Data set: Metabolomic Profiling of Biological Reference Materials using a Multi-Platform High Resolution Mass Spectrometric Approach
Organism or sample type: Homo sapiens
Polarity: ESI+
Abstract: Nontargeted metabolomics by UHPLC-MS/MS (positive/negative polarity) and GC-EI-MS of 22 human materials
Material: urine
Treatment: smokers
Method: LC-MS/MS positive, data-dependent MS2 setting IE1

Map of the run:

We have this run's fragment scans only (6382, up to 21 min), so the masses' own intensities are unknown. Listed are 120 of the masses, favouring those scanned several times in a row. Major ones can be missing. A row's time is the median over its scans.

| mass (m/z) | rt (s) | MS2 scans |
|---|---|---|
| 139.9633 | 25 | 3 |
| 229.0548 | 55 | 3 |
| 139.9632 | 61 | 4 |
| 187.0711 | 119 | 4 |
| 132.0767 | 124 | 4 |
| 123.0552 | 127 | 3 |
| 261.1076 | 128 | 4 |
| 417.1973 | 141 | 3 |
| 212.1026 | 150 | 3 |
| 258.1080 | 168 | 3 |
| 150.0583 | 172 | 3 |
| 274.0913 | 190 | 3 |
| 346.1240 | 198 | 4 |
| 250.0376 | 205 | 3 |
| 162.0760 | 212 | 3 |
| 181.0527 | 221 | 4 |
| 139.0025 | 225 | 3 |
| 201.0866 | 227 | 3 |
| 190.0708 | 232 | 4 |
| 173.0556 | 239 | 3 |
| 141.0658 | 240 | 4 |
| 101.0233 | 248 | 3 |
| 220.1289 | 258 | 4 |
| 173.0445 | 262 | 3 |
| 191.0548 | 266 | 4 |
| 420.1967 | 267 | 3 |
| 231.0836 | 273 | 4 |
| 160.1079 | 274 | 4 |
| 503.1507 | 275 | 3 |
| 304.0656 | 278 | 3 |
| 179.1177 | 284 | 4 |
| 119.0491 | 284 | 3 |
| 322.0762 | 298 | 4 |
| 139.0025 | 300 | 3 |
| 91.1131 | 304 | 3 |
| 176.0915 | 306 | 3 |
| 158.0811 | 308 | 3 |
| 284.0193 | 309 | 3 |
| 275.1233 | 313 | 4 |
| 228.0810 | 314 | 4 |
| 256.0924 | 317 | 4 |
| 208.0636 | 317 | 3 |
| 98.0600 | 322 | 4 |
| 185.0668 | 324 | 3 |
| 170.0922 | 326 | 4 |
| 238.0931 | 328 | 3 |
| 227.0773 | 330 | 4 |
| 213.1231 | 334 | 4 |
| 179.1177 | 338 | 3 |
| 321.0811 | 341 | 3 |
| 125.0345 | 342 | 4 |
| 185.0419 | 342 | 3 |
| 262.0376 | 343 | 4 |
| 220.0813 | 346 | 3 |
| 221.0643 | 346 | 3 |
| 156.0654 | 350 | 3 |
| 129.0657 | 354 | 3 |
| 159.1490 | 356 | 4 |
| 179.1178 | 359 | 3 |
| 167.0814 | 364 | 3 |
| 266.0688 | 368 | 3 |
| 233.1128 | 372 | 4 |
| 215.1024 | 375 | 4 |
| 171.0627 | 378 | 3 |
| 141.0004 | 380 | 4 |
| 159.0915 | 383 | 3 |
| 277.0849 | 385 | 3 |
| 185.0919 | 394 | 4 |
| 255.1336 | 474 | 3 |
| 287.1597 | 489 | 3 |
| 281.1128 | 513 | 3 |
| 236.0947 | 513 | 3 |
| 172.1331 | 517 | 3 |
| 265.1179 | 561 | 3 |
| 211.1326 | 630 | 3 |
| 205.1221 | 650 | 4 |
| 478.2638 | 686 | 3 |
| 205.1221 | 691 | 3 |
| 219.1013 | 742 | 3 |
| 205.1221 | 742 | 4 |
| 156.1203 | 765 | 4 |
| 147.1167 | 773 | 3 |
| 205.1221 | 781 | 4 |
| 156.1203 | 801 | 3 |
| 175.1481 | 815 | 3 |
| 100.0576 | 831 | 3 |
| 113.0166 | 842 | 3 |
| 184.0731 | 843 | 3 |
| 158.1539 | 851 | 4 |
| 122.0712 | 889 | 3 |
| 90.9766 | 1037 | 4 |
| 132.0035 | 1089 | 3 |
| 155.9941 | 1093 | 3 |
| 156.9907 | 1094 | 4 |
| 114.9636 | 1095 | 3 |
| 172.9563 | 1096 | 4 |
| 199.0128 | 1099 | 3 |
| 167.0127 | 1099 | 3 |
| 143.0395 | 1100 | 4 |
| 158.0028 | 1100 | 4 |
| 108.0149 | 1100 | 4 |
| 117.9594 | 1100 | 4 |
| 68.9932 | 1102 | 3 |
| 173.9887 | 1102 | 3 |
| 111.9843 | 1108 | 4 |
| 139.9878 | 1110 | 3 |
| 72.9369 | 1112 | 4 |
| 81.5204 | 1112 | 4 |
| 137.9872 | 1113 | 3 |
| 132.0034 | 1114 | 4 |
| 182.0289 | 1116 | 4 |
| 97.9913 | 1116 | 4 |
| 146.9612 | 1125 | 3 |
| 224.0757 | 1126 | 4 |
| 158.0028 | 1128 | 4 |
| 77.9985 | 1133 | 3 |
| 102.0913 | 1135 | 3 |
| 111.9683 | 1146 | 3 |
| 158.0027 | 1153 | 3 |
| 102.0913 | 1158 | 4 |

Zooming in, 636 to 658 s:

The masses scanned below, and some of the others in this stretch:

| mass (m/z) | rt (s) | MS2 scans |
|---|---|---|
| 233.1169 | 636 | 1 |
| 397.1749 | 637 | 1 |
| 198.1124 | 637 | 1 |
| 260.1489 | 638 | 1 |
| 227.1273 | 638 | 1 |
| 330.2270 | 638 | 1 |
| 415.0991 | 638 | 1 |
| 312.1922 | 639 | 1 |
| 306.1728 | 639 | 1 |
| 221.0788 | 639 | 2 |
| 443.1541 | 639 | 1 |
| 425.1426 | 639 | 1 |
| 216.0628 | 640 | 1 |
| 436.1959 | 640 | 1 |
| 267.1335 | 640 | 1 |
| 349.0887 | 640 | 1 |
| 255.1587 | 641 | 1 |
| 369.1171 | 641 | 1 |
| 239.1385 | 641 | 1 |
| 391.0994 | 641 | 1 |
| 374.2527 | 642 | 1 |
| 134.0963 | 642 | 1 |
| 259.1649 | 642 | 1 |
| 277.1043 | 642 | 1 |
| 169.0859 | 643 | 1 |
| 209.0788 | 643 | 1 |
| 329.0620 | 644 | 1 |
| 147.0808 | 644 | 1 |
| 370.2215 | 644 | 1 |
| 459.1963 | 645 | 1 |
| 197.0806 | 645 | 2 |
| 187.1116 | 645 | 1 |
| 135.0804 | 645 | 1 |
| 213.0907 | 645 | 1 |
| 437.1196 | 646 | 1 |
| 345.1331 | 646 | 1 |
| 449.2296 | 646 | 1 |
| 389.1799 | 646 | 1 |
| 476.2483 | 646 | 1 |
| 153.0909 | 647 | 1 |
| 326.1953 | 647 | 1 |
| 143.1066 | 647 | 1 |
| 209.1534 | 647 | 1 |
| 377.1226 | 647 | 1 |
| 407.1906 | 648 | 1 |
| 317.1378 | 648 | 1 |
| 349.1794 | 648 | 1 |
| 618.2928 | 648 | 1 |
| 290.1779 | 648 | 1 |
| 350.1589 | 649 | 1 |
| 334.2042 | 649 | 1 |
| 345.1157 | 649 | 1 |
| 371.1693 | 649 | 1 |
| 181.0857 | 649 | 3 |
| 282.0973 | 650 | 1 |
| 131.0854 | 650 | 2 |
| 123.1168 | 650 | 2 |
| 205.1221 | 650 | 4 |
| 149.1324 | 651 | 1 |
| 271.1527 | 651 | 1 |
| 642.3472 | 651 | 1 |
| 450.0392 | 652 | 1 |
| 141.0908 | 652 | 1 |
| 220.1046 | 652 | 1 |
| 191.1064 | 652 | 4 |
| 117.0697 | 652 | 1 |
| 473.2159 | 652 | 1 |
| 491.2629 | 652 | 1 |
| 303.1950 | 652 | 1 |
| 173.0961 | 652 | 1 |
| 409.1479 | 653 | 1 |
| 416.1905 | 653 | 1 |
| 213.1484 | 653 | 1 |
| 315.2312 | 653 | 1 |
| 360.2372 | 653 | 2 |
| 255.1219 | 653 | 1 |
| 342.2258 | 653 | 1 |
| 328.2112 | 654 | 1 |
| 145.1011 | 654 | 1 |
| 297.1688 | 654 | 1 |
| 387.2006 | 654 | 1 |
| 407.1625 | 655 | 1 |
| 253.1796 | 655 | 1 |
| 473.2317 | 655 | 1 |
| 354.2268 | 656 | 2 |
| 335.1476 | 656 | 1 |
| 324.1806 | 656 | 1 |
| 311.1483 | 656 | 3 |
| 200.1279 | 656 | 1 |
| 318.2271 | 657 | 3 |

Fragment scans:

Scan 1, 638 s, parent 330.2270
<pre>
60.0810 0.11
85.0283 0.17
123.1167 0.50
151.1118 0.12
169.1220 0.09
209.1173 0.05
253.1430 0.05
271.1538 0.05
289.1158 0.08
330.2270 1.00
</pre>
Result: Composition C17H32NO5+; not identified further. Confidence 1.00. Class: Fatty Acyls.
Peak assignments: m/z 330.2270 C17H32NO5+ (precursor); m/z 271.1538 C14H23O5+ (C3H9N lost); m/z 253.1430 C14H21O4+; m/z 169.1220 C10H17O2+; m/z 151.1118 C10H15O+; m/z 123.1167 C9H15+; m/z 85.0283 C4H5O2+; m/z 60.0810 C3H10N+

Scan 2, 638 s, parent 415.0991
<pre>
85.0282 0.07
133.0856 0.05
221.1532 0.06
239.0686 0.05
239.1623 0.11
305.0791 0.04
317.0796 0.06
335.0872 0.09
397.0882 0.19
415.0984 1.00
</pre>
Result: Best ion formula, uncertain: C19H20NaO9+.

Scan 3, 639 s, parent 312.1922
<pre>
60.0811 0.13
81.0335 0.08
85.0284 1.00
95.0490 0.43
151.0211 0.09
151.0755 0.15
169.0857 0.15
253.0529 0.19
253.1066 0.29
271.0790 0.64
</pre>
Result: Small ions: 151.0755 C9H11O2+, 95.0490 C6H7O+, 85.0284 C4H5O2+, 81.0335 C5H5O+, 60.0811 C3H10N+. Often a marker: 85.0284 (the acylcarnitine marker); isomers are possible. No formula scored well. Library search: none.

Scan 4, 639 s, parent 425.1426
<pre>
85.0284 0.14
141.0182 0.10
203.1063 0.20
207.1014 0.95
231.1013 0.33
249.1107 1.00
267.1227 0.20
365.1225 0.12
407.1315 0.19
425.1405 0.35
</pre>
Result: Composition C20H25O10+; not identified further. Confidence 0.98.
Peak assignments: m/z 425.1405 C20H25O10+ (precursor); m/z 365.1225 C18H21O8+ (C2H4O2 lost); m/z 267.1227 C14H19O5+; m/z 231.1013 C14H15O3+; m/z 207.1014 C12H15O3+; m/z 203.1063 C13H15O2+; m/z 141.0182 C6H5O4+; m/z 85.0284 C4H5O2+

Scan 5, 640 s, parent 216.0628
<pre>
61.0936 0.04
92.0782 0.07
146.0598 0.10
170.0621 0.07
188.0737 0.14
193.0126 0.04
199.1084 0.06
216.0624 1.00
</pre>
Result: Best ion formula, uncertain: C10H11NNaO3+. Another ion of the same compound would help confirm this.

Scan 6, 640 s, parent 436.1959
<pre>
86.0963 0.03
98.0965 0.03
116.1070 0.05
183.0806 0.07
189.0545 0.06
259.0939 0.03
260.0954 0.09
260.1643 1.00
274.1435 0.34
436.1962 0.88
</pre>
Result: Tentatively Propranolol glucuronide, CC(C)NCC(COc1cccc2ccccc12)OC1OC(C(=O)O)C(O)C(O)C1O or a related isomer (C22H29NO8, [M+H]+). Confidence 0.69.
Peak assignments: m/z 436.1962 C22H30NO8+ (precursor); m/z 274.1435 C16H20NO3+; m/z 260.1643 C16H22NO2+; m/z 189.0545 C11H9O3+; m/z 183.0806 C13H11O+; m/z 116.1070 C6H14NO+

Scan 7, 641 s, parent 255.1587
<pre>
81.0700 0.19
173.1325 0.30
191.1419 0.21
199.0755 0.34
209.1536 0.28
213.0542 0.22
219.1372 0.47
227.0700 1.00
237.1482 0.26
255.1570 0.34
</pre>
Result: Composition C14H23O4+; not identified further. Confidence 0.92.
Peak assignments: m/z 255.1570 C14H23O4+ (precursor); m/z 237.1482 C14H21O3+ (H2O lost); m/z 219.1372 C14H19O2+ (2 H2O lost); m/z 209.1536 C13H21O2+ (CH2O2 lost); m/z 173.1325 C13H17+; m/z 81.0700 C6H9+

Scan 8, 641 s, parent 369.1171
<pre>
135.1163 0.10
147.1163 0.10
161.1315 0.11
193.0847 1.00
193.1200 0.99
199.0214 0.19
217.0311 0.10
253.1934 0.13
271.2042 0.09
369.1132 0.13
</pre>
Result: Best ion formula, uncertain: C17H21O9+. Another ion of the same compound would help confirm this.

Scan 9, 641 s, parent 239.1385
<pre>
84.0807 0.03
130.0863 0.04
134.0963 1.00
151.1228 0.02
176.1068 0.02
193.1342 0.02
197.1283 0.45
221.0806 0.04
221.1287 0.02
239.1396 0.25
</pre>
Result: Composition C12H19N2O3+; not identified further. Confidence 1.00.
Peak assignments: m/z 239.1396 C12H19N2O3+ (precursor); m/z 197.1283 C10H17N2O2+ (C2H2O lost); m/z 134.0963 C9H12N+

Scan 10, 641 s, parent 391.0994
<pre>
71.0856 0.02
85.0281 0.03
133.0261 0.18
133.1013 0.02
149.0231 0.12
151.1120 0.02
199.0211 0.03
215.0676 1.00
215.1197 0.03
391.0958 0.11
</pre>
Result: Ion C17H20NaO9+, likely [M+Na]+ of C17H20O9; structure open. Confidence 0.77. Class: Organooxygen compounds.
Peak assignments: m/z 391.0958 C17H20NaO9+ (precursor); m/z 215.0676 C11H12NaO3+; m/z 149.0231 C8H5O3+; m/z 133.0261 C6H6NaO2+

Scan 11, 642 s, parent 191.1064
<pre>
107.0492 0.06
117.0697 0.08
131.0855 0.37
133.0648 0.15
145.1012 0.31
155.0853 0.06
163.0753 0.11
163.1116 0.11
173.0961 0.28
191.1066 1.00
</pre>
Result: Composition C12H15O2+; not identified further. Confidence 1.00.
Peak assignments: m/z 191.1066 C12H15O2+ (precursor); m/z 173.0961 C12H13O+ (H2O lost); m/z 163.1116 C11H15O+ (CO lost); m/z 163.0753 C10H11O2+ (C2H4 lost); m/z 155.0853 C12H11+ (2 H2O lost); m/z 145.1012 C11H13+ (CH2O2 lost); m/z 133.0648 C9H9O+ (C3H6O lost); m/z 131.0855 C10H11+ (C2H4O2 lost); m/z 117.0697 C9H9+ (C3H6O2 lost); m/z 107.0492 C7H7O+ (C5H8O lost)

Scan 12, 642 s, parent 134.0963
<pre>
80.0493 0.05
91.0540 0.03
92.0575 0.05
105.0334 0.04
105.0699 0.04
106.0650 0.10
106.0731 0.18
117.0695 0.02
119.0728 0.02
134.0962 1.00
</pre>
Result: Composition C9H12N+; not identified further. Possibly formed in the source. Confidence 0.99.
Peak assignments: m/z 134.0962 C9H12N+ (precursor); m/z 119.0728 C8H9N+•; m/z 117.0695 C9H9+ (NH3 lost); m/z 106.0650 C7H8N+ (C2H4 lost); m/z 105.0699 C8H9+ (CH3N lost); m/z 91.0540 C7H7+ (C2H5N lost); m/z 80.0493 C5H6N+ (C4H6 lost)

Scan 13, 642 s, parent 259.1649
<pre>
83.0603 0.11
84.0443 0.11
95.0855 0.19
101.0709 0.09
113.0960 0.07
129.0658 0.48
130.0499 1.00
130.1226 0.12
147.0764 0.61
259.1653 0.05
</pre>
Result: Tentatively 4-methylhexanoylglutamine, CCC(C)CCC(=O)NC(CCC(N)=O)C(=O)O or a related isomer (C12H22N2O4, [M+H]+). Confidence 0.53. Class: Carboxylic acids and derivatives.
Peak assignments: m/z 259.1653 C12H23N2O4+ (precursor); m/z 147.0764 C5H11N2O3+; m/z 130.1226 C7H16NO+; m/z 130.0499 C5H8NO3+; m/z 129.0658 C5H9N2O2+; m/z 113.0960 C7H13O+; m/z 101.0709 C4H9N2O+; m/z 95.0855 C7H11+; m/z 84.0443 C4H6NO+; m/z 83.0603 C4H7N2+

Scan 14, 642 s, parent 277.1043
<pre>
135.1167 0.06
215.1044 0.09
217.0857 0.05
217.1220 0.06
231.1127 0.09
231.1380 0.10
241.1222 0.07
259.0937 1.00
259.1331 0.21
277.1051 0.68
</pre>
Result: Ion C13H18NaO5+, likely [M+Na]+ of C13H18O5; structure open. Confidence 0.87.
Peak assignments: m/z 277.1051 C13H18NaO5+ (precursor); m/z 259.0937 C13H16NaO4+ (H2O lost); m/z 217.0857 C13H13O3+; m/z 215.1044 C12H16NaO2+ (CH2O3 lost); m/z 135.1167 C10H15+

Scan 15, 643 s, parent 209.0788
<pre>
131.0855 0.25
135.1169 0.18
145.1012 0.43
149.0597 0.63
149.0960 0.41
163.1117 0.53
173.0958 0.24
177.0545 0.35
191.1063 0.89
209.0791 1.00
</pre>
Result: Small ions: 149.0960 C10H13O+. No formula scored well. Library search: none.

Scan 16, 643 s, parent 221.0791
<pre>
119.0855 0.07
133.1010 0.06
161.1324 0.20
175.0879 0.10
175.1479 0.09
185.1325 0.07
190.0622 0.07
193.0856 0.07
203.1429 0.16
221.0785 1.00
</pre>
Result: Ion C10H14NaO4+, likely [M+Na]+ of C10H14O4; structure open.

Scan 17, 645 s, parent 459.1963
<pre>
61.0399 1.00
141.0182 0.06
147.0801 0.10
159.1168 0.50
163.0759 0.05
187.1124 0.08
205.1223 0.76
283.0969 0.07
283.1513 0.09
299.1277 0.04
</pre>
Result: Small ions: 159.1168 C12H15+, 141.0182 C6H5O4+. No formula scored well. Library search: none.

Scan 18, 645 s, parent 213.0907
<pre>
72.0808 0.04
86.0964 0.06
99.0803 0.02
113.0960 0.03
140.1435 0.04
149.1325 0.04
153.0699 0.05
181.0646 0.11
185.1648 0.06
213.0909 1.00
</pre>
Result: Losses from the precursor: CH4O to 181.0646, C2H4O2 to 153.0699. Small ions: 86.0964 C5H12N+, 72.0808 C4H10N+. Often a marker: 86.0964 (leucine or isoleucine immonium); isomers are possible. No formula scored well. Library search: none.

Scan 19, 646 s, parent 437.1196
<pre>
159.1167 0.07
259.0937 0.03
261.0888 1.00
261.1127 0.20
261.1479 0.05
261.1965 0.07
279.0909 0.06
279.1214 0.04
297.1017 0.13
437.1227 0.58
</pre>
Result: Losses from the precursor: C6H8O6 to 261.0888. Small ions: 159.1167 C12H15+. No formula scored well. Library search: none.

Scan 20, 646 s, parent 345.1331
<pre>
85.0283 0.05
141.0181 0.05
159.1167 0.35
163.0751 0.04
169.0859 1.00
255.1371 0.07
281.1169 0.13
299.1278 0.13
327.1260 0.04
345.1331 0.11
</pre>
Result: Best ion formula, uncertain: C19H21O6+. A better scan would help confirm this. Confidence 0.80.
Peak assignments: m/z 345.1331 C19H21O6+ (precursor); m/z 299.1278 C18H19O4+ (CH2O2 lost); m/z 281.1169 C18H17O3+ (CH2O2 + H2O lost); m/z 255.1371 C17H19O2+ (C2H2O4 lost); m/z 169.0859 C9H13O3+; m/z 163.0751 C10H11O2+; m/z 159.1167 C12H15+; m/z 141.0181 C6H5O4+; m/z 85.0283 C4H5O2+

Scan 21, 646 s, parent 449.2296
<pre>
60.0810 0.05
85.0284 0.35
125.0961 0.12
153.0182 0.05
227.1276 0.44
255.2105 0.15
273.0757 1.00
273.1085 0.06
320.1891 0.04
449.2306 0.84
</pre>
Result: Small ions: 125.0961 C8H13O+, 85.0284 C4H5O2+, 60.0810 C3H10N+. Often a marker: 85.0284 (the acylcarnitine marker); isomers are possible. No formula scored well. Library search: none.

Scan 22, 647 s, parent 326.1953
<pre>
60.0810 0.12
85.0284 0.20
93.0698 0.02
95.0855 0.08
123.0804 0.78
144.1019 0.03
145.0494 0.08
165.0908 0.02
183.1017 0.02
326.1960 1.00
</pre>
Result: Tentatively the lipid CAR 10:3;O (C17H27NO5, [M+H]+). Confidence 0.58.
Peak assignments: m/z 326.1960 C17H28NO5+ (precursor); m/z 145.0494 C6H9O4+; m/z 144.1019 C7H14NO2+; m/z 123.0804 C8H11O+; m/z 95.0855 C7H11+; m/z 85.0284 C4H5O2+; m/z 60.0810 C3H10N+

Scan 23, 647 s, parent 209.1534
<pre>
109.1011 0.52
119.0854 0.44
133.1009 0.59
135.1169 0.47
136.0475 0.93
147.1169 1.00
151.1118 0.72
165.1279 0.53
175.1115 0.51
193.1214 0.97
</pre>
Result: Small ions: 165.1279 C11H17O+, 151.1118 C10H15O+, 147.1169 C11H15+, 135.1169 C10H15+, 133.1009 C10H13+, 119.0854 C9H11+, 109.1011 C8H13+. No formula scored well. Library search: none.

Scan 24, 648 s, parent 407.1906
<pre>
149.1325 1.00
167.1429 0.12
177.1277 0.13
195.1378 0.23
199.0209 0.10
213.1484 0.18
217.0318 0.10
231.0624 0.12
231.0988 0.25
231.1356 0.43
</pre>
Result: Ion C18H31O10+, likely [M+H]+ of C18H30O10; structure open. Confidence 0.90.
Peak assignments: m/z 213.1484 C12H21O3+; m/z 195.1378 C12H19O2+; m/z 177.1277 C12H17O+; m/z 167.1429 C11H19O+; m/z 149.1325 C11H17+

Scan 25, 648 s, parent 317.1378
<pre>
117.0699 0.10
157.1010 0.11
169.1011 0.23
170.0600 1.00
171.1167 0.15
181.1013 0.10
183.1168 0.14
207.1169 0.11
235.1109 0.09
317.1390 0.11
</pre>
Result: Composition C18H21O5+; not identified further. Some main peaks are unassigned, so the spectrum may be mixed.

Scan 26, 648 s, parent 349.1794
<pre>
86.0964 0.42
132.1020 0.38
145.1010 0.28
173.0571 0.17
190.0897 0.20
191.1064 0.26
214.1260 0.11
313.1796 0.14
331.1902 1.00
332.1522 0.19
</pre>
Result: Best ion formula, uncertain: C15H29N2O5S+. Another ion of the same compound would help confirm this. Confidence 0.69.
Peak assignments: m/z 332.1522 C15H26NO5S+ (NH3 lost); m/z 214.1260 C11H20NOS+; m/z 191.1064 C12H15O2+; m/z 190.0897 C8H16NO2S+; m/z 145.1010 C11H13+; m/z 132.1020 C6H14NO2+; m/z 86.0964 C5H12N+

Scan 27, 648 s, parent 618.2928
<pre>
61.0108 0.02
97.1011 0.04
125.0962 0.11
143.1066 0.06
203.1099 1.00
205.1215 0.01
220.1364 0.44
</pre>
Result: Small ions: 143.1066 C8H15O2+, 125.0962 C8H13O+. Formula candidates: C29H48NO11S+, score 0.09. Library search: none.

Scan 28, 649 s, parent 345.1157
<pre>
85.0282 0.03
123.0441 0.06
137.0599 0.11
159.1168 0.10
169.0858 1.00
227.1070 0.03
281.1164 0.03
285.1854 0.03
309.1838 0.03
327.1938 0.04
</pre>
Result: Small ions: 159.1168 C12H15+, 137.0599 C8H9O2+, 123.0441 C7H7O2+. Formula candidates: C19H21O4S+, score 0.28. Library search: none.

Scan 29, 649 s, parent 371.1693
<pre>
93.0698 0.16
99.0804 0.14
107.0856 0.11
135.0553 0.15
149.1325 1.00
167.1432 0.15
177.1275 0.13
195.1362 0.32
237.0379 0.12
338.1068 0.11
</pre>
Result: Best ion formula, uncertain: C18H27O8+. Confidence 0.61.
Peak assignments: m/z 177.1275 C12H17O+; m/z 167.1432 C11H19O+; m/z 149.1325 C11H17+; m/z 107.0856 C8H11+; m/z 99.0804 C6H11O+; m/z 93.0698 C7H9+

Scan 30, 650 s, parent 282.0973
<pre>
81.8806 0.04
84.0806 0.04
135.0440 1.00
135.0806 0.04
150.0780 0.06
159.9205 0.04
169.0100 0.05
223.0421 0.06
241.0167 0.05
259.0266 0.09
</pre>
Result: Formula candidates: C13H16NO6+, score 0.25. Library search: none.

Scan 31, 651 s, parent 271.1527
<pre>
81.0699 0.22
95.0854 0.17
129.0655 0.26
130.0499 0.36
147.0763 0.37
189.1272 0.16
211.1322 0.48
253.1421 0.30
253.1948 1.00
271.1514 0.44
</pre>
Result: Losses from the precursor: H2O to 253.1421, C2H4O2 to 211.1322. Small ions: 95.0854 C7H11+, 81.0699 C6H9+. No formula scored well. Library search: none.

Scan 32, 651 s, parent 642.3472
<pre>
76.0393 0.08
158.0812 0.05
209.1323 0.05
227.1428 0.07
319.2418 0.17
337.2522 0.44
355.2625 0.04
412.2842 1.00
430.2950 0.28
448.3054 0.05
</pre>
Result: Tentatively CC(CCC(=O)NCC(=O)O)C1CCC2C3C(O)CC4CC(OC5OC(C(=O)O)C(O)C(O)C5O)CCC4(C)C3CC(O)C12C or a related isomer (C32H51NO12, [M+H]+). Confidence 0.52. Class: Steroids and steroid derivatives.
Possible structures for C32H51NO12 [M+H]+ (probability): CC(CCC(=O)NCC(=O)O)C1CCC2C3C(O)CC4CC(OC5OC(C(=O)O)C(O)C(O)C5O)CCC4(C)C3CC(O)C12C (19%); CC(CCC(=O)NCC(=O)O)C1CCC2C3CCC4CC(OC5OC(C(=O)O)C(O)C(O)C5O)CC(O)C4(C)C3CC(O)C12C (4%); CC(CCC(=O)NCC(=O)O)C1CCC2C3C(O)CC4CC(O)CCC4(C)C3CC(OC3OC(C(=O)O)C(O)C(O)C3O)C12C (in silico) (3%); not listed (74%)
Peak assignments: m/z 448.3054 C26H42NO5+; m/z 430.2950 C26H40NO4+; m/z 412.2842 C26H38NO3+; m/z 355.2625 C24H35O2+; m/z 337.2522 C24H33O+; m/z 319.2418 C24H31+; m/z 227.1428 C16H19O+; m/z 209.1323 C16H17+; m/z 158.0812 C7H12NO3+; m/z 76.0393 C2H6NO2+

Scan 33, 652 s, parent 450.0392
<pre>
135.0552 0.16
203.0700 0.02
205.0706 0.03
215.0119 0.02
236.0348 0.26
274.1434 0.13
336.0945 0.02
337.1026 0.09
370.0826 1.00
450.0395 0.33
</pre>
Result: Tentatively Cc1c(OCC(F)(F)F)ccnc1CSc1nc2ccc(OS(=O)(=O)O)cc2[nH]1 or a related isomer (C16H14F3N3O5S2, [M+H]+). Confidence 0.51.
Possible structures for C16H14F3N3O5S2 [M+H]+ (probability): Cc1c(OCC(F)(F)F)ccnc1CSc1nc2ccc(OS(=O)(=O)O)cc2[nH]1 (26%); Cc1c(OCC(F)(F)F)ccnc1CSc1nc2c(OS(=O)(=O)O)cccc2[nH]1 (21%); not listed (53%)
Peak assignments: m/z 450.0395 C16H15F3N3O5S2+ (precursor); m/z 370.0826 C16H15F3N3O2S+ (SO3 lost); m/z 135.0552 C7H7N2O+

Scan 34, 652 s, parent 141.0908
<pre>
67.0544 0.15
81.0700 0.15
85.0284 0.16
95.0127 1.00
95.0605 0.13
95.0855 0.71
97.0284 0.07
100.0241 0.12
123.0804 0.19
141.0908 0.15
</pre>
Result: Composition C8H13O2+; not identified further. Confidence 0.99.
Peak assignments: m/z 141.0908 C8H13O2+ (precursor); m/z 123.0804 C8H11O+ (H2O lost); m/z 97.0284 C5H5O2+ (C3H8 lost); m/z 95.0855 C7H11+ (CH2O2 lost); m/z 85.0284 C4H5O2+ (C4H8 lost); m/z 81.0700 C6H9+ (C2H4O2 lost); m/z 67.0544 C5H7+ (C3H6O2 lost)

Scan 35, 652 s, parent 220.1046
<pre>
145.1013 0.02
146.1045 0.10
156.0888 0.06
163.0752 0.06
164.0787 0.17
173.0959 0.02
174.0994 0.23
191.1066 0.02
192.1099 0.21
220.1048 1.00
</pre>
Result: Composition C13H15O3+; not identified further. What was isolated is the M+1 isotope of that ion.

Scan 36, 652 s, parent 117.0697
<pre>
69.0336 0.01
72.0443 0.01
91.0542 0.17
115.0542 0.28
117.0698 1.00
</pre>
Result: Composition C9H9+; not identified further.

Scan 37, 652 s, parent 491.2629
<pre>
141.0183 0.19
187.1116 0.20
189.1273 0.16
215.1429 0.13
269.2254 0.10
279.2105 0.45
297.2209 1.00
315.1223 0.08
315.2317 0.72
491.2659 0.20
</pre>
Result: Composition C27H39O8+; not identified further. A better scan would help confirm this. Confidence 0.93.
Peak assignments: m/z 491.2659 C27H39O8+ (precursor); m/z 315.2317 C21H31O2+; m/z 315.1223 C18H19O5+; m/z 297.2209 C21H29O+; m/z 279.2105 C21H27+; m/z 269.2254 C20H29+; m/z 215.1429 C15H19O+; m/z 189.1273 C13H17O+; m/z 187.1116 C13H15O+; m/z 141.0183 C6H5O4+

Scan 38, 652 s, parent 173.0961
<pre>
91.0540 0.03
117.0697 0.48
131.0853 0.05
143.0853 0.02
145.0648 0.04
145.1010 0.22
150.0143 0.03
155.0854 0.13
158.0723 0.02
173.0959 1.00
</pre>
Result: Composition C12H13O+; not identified further. Confidence 1.00.
Peak assignments: m/z 173.0959 C12H13O+ (precursor); m/z 155.0854 C12H11+ (H2O lost); m/z 145.1010 C11H13+ (CO lost); m/z 145.0648 C10H9O+ (C2H4 lost); m/z 143.0853 C11H11+ (CH2O lost); m/z 131.0853 C10H11+ (C2H2O lost); m/z 117.0697 C9H9+ (C3H4O lost); m/z 91.0540 C7H7+ (C5H6O lost)

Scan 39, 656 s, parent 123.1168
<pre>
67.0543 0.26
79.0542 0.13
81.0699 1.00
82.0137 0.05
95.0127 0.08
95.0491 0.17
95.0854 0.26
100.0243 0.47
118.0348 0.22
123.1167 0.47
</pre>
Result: Best ion formula, uncertain: C9H15+. Confidence 0.83.
Peak assignments: m/z 123.1167 C9H15+ (precursor); m/z 95.0854 C7H11+ (C2H4 lost); m/z 81.0699 C6H9+ (C3H6 lost); m/z 79.0542 C6H7+ (C3H8 lost); m/z 67.0543 C5H7+ (C4H8 lost)

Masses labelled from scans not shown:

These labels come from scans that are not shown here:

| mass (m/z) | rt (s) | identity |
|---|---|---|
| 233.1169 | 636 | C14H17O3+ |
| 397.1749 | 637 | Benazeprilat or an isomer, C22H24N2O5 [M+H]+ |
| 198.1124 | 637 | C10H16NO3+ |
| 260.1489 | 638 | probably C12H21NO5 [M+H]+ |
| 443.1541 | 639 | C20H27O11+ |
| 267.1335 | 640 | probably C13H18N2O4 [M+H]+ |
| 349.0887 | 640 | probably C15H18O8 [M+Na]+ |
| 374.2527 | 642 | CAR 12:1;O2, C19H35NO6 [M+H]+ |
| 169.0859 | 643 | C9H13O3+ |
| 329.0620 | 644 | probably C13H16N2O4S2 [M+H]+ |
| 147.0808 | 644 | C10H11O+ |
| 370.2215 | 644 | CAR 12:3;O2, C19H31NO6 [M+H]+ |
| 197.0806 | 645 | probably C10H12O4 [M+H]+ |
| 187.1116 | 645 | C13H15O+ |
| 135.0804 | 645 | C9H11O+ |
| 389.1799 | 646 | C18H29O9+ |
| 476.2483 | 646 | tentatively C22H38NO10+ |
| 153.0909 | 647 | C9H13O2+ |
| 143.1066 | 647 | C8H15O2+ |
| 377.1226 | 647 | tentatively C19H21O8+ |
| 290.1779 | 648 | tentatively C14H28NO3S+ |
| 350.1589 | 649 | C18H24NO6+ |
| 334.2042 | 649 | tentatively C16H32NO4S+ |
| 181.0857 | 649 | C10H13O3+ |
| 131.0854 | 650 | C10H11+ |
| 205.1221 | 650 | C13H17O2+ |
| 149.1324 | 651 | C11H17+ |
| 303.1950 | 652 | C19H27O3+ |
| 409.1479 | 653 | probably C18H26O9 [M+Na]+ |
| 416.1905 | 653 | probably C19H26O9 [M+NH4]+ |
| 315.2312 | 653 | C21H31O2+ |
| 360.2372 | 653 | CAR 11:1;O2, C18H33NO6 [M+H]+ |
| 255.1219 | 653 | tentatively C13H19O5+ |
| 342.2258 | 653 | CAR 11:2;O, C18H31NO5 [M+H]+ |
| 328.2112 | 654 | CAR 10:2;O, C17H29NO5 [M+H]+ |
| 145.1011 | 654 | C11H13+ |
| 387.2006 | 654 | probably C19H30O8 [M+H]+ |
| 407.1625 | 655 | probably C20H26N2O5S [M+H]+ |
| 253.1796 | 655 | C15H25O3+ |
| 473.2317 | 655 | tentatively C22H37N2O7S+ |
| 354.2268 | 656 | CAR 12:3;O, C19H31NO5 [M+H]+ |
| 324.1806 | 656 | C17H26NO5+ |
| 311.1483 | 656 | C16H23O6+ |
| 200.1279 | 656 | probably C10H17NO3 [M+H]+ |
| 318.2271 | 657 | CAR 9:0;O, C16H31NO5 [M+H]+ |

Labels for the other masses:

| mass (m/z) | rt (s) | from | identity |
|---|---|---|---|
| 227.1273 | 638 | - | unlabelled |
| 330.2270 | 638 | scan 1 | C17H32NO5+ |
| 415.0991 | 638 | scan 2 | tentatively C19H20NaO9+ |
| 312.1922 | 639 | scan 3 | unlabelled |
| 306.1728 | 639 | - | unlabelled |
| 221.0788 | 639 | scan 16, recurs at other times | probably C10H14O4 [M+Na]+ (perhaps background, or a peak's tail) |
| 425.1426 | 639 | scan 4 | C20H25O10+ |
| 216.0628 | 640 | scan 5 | tentatively C10H11NNaO3+ |
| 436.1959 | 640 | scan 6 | tentatively Propranolol glucuronide or an isomer, C22H29NO8 [M+H]+ |
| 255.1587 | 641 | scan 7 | C14H23O4+ |
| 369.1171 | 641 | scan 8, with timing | probably [M+H]+ of the molecule that gives 391.0994 (C17H20O9) |
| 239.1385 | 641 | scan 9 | C12H19N2O3+ |
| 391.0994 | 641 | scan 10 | probably C17H20O9 [M+Na]+ |
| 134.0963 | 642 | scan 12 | C9H12N+ |
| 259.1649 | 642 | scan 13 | tentatively 4-methylhexanoylglutamine or an isomer, C12H22N2O4 [M+H]+ |
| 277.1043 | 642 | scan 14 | probably C13H18O5 [M+Na]+ |
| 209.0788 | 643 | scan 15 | unlabelled |
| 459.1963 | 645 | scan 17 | unlabelled |
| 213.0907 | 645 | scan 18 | unlabelled |
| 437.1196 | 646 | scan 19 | unlabelled |
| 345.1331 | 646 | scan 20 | tentatively C19H21O6+ |
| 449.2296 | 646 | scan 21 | unlabelled |
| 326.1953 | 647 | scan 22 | tentatively CAR 10:3;O, C17H27NO5 [M+H]+ |
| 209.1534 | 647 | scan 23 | unlabelled |
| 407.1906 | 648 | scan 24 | probably C18H30O10 [M+H]+ |
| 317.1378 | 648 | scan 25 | probably C18H21O5+ (the spectrum may be mixed) |
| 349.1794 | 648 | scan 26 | tentatively C15H29N2O5S+ |
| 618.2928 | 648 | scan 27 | unlabelled |
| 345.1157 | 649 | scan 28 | unlabelled |
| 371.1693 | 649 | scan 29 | tentatively C18H27O8+ |
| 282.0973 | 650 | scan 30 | unlabelled |
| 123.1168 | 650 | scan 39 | tentatively C9H15+ |
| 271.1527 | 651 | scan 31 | unlabelled |
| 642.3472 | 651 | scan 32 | tentatively CC(CCC(=O)NCC(=O)O)C1CCC2C3C(O)CC4CC(OC5OC(C(=O)O)C(O)C(O)C5O)CCC4(C)C3CC(O)C12C or an isomer, C32H51NO12 [M+H]+ |
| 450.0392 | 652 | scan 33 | tentatively Cc1c(OCC(F)(F)F)ccnc1CSc1nc2ccc(OS(=O)(=O)O)cc2[nH]1 or an isomer, C16H14F3N3O5S2 [M+H]+ |
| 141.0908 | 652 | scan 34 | C8H13O2+ |
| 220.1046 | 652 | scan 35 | perhaps an isotope peak of C13H15O3+ |
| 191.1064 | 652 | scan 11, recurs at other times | C12H15O2+ (perhaps background, or a peak's tail) |
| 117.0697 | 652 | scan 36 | probably C9H9+ |
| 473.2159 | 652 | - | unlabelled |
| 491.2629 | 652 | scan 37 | probably C27H39O8+ |
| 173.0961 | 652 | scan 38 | C12H13O+ |
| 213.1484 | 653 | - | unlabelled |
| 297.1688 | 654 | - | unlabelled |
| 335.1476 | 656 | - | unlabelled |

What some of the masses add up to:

- At 641 s, 2 masses probably come from one molecule, C17H20O9: 391.0994 [M+Na]+ and 369.1171 [M+H]+.